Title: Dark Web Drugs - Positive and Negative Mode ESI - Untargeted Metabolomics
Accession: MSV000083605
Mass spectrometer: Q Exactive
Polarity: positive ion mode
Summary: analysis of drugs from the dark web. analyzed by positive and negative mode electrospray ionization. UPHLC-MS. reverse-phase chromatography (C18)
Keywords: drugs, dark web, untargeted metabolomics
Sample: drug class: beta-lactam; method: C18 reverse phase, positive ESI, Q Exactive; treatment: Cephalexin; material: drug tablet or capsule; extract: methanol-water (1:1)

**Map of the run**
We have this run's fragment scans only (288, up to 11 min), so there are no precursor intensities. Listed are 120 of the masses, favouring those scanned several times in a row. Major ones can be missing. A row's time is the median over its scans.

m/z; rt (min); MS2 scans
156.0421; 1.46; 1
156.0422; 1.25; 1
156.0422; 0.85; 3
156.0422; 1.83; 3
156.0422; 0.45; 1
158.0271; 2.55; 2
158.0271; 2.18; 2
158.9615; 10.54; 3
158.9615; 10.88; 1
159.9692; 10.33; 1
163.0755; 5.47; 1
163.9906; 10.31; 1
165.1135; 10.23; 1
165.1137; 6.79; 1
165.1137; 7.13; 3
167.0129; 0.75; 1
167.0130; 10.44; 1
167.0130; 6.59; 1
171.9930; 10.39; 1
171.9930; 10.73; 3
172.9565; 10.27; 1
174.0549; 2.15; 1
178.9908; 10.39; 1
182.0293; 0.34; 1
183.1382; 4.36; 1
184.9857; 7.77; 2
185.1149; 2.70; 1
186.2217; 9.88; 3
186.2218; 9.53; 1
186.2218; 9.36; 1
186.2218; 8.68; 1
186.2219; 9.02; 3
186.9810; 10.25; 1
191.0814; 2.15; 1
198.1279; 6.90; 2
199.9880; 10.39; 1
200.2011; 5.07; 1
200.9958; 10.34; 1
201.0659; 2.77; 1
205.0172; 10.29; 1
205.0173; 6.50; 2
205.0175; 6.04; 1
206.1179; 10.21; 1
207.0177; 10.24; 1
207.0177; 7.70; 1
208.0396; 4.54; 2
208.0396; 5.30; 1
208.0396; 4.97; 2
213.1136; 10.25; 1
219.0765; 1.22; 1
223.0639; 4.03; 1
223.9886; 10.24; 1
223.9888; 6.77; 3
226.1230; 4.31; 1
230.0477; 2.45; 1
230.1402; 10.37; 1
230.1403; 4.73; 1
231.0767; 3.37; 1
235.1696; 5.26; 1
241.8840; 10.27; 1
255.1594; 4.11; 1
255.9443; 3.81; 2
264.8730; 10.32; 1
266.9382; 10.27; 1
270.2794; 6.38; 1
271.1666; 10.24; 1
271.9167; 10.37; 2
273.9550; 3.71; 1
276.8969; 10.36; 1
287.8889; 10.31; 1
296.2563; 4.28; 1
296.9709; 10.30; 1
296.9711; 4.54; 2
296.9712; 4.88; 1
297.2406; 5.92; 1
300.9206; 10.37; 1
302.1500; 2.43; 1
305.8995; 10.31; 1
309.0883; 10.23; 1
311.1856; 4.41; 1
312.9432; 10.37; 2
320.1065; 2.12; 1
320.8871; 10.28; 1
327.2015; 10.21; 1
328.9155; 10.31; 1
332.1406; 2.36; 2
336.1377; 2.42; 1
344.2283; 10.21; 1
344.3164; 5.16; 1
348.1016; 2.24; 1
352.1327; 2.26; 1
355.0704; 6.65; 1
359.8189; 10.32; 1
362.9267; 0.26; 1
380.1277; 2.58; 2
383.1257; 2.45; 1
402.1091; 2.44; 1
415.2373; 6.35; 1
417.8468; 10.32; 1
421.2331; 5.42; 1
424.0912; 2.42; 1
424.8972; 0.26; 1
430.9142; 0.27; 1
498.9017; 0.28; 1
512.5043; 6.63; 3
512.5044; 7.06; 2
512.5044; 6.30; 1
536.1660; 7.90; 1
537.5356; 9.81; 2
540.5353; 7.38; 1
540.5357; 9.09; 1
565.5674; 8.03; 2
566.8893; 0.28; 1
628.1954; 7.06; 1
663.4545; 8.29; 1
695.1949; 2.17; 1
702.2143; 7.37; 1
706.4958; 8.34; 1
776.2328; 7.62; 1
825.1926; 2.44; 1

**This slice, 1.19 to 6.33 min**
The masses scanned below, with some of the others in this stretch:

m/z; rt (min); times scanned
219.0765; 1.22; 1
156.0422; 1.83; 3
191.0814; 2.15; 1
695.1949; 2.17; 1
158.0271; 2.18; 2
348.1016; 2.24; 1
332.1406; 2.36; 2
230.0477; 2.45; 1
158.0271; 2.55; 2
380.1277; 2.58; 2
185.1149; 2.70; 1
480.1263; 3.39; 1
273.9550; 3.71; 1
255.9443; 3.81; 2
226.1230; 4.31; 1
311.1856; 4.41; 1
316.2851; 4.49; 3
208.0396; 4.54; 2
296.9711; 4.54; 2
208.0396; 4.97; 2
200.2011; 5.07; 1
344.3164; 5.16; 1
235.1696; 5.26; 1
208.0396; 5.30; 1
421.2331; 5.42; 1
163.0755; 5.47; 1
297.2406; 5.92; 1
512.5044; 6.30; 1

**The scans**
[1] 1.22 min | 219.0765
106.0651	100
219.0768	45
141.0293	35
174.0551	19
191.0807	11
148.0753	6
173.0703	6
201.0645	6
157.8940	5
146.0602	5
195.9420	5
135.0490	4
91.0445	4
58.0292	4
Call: [M+H]+ of C11H10N2O3; a weak lead is 3,6-dioxo-5-phenylpiperazine-2-carbaldehyde, O=CC1NC(=O)C(c2ccccc2)NC1=O or something close to it. Confidence 0.64.
Assigned peaks: 58.0292 C2H4NO+ loss of C9H7NO2; 106.0651 C7H8N+ loss of C4H3NO3; 141.0293 C5H5N2O3+ loss of C6H6; 146.0602 C9H8NO+ loss of C2H3NO2; 148.0753 C9H10NO+ loss of C2HNO2; 173.0703 C10H9N2O+ loss of CH2O2; 174.0551 C10H8NO2+ loss of CH3NO; 191.0807 C10H11N2O2+ loss of CO; 219.0768 precursor

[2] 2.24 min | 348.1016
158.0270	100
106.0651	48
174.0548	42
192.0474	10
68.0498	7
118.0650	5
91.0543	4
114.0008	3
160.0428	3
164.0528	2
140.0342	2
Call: Ion C16H18N3O4S+, likely [M+H]+ of C16H17N3O4S; structure open. Confidence 0.99. Class: Lactams.
Assigned peaks: 68.0498 C4H6N+; 106.0651 C7H8N+; 118.0650 C8H8N+; 158.0270 C6H8NO2S+ loss of C10H10N2O2; 174.0548 C10H8NO2+ loss of C6H10N2O2S; 192.0474 C10H10NOS+ loss of C6H8N2O3

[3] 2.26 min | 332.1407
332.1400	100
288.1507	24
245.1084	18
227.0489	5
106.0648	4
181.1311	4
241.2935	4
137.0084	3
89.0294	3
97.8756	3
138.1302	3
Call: Ion C17H19FN3O3+, likely [M+H]+ of C17H18FN3O3; structure open. Confidence 0.95. Class: Quinolines and derivatives.
Assigned peaks: 106.0648 C7H8N+; 227.0489 C12H6FN3O+•; 245.1084 C14H14FN2O+ loss of C3H5NO2; 288.1507 C16H19FN3O+ loss of CO2; 332.1400 precursor

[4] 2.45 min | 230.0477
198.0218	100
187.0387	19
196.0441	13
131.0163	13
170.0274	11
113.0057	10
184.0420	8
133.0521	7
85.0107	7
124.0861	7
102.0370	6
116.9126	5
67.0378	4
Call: Precursor loses CH4O to 198.0218, C2H4O2 to 170.0274. Tentative formulas, best first: C9H12NO4S+ 0.77. Top candidate: [M+H]+ of C9H11NO4S. Assuming C9H12NO4S+: assigned ions: 198.0218 C8H8NO3S+, 184.0420 C8H10NO2S+, 170.0274 C7H8NO2S+, 131.0163 C5H7O2S+, 113.0057 C5H5OS+, 102.0370 C4H8NS+, 85.0107 C4H5S+.

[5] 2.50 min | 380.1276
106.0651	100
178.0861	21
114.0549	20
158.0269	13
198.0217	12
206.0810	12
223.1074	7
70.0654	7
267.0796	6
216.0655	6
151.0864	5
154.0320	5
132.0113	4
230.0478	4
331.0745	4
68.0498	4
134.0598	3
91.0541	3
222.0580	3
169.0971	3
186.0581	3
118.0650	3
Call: Ion C17H22N3O5S+, likely [M+H]+ of C17H21N3O5S; structure open. Confidence 0.96.
Assigned peaks: 70.0654 C4H8N+; 106.0651 C7H8N+; 114.0549 C5H8NO2+; 151.0864 C8H11N2O+; 154.0320 C7H8NOS+; 158.0269 C6H8NO2S+; 178.0861 C10H12NO2+; 198.0217 C8H8NO3S+ loss of C9H14N2O2; 206.0810 C11H12NO3+ loss of C6H10N2O2S; 223.1074 C11H15N2O3+ loss of C6H7NO2S; 267.0796 C12H15N2O3S+ loss of C5H7NO2
Chance of each structure for C17H21N3O5S [M+H]+: 7% COC(=O)C(NC(=O)C(N)c1ccccc1)C1NC(C(=O)O)=C(C)CS1 (in silico); 6% COC1(NC(=O)C(N)c2ccccc2)C(=O)N2C(C(=O)O)C(C)(C)SC21; 87% none of these

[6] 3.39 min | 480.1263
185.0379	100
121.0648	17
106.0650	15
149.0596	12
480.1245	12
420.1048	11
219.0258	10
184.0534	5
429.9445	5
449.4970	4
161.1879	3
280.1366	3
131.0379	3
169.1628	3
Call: Precursor loses C2H4O2 to 420.1048. Tentative formulas, best first: C21H26N3O6S2+ 0.17.

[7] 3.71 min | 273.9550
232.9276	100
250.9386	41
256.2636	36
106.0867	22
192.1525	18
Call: Tentative composition C10H3Cl2N3NaO+.

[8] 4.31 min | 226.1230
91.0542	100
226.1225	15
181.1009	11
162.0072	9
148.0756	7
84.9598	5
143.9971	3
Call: The ion is C15H16NO+. Confidence 1.00.
Assigned peaks: 91.0542 C7H7+ loss of C8H9NO; 148.0756 C9H10NO+ loss of C6H6; 181.1009 C14H13+ loss of CH3NO; 226.1225 precursor

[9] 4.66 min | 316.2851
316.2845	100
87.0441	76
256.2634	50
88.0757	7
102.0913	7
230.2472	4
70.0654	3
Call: Ion C18H38NO3+, likely [M+H]+ of C18H37NO3; structure open. Confidence 0.81.
Assigned peaks: 70.0654 C4H8N+; 87.0441 C4H7O2+; 88.0757 C4H10NO+; 102.0913 C5H12NO+; 230.2472 C14H32NO+ loss of C4H6O2; 256.2634 C16H34NO+ loss of C2H4O2; 316.2845 precursor
Chance of each structure for C18H37NO3 [M+H]+: 52% 2-[dodecyl(2-hydroxyethyl)amino]ethyl acetate, CCCCCCCCCCCCN(CCO)CCOC(C)=O; 48% none of these

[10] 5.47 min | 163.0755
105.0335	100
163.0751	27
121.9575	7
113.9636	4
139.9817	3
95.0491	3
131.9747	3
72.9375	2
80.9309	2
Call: The ion is C10H11O2+. Confidence 1.00.
Assigned peaks: 105.0335 C7H5O+ loss of C3H6O; 163.0751 precursor
Chance of each structure for C10H10O2 [M+H]+: 41% Benzoylacetone, CC(=O)CC(=O)c1ccccc1; 10% Allyl benzoate, C=CCOC(=O)c1ccccc1; 49% none of these

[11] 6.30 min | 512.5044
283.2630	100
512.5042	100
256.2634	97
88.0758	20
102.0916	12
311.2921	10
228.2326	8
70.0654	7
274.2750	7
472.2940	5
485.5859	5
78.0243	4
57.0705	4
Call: The ion is C32H66NO3+. Confidence 0.99.
Assigned peaks: 70.0654 C4H8N+; 88.0758 C4H10NO+; 102.0916 C5H12NO+; 228.2326 C14H30NO+; 256.2634 C16H34NO+; 274.2750 C16H36NO2+; 283.2630 C18H35O2+; 512.5042 precursor

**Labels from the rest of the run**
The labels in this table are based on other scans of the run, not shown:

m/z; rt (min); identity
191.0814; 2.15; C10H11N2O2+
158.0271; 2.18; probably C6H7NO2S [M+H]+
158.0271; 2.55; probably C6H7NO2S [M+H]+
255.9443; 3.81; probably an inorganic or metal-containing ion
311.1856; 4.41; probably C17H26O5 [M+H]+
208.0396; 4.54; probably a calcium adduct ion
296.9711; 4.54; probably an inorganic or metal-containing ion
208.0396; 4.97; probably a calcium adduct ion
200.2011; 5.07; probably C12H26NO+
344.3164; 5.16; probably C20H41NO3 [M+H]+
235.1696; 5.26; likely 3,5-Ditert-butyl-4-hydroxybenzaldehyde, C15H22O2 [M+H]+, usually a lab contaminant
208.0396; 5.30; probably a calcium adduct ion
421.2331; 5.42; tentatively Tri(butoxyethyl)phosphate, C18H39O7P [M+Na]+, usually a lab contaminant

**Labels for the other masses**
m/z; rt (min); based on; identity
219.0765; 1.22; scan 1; tentatively 3,6-dioxo-5-phenylpiperazine-2-carbaldehyde or an isomer, C11H10N2O3 [M+H]+
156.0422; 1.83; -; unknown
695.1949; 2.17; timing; probably [2M+H]+ of the molecule that gives 348.1016 (C16H17N3O4S)
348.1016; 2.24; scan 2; probably C16H17N3O4S [M+H]+
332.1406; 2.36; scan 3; probably C17H18FN3O3 [M+H]+
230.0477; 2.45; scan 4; unknown
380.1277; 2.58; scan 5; probably C17H21N3O5S [M+H]+
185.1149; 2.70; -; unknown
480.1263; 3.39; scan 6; unknown
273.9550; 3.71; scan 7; tentatively C10H3Cl2N3NaO+
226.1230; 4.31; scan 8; C15H16NO+
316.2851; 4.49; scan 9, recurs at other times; probably C18H37NO3 [M+H]+ (perhaps background, or a peak's tail)
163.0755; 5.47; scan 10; C10H11O2+
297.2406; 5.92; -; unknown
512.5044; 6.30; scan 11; C32H66NO3+

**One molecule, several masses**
- At 2.24 min, 2 masses probably come from one molecule, C16H17N3O4S: 348.1016 [M+H]+ and 695.1949 [2M+H]+.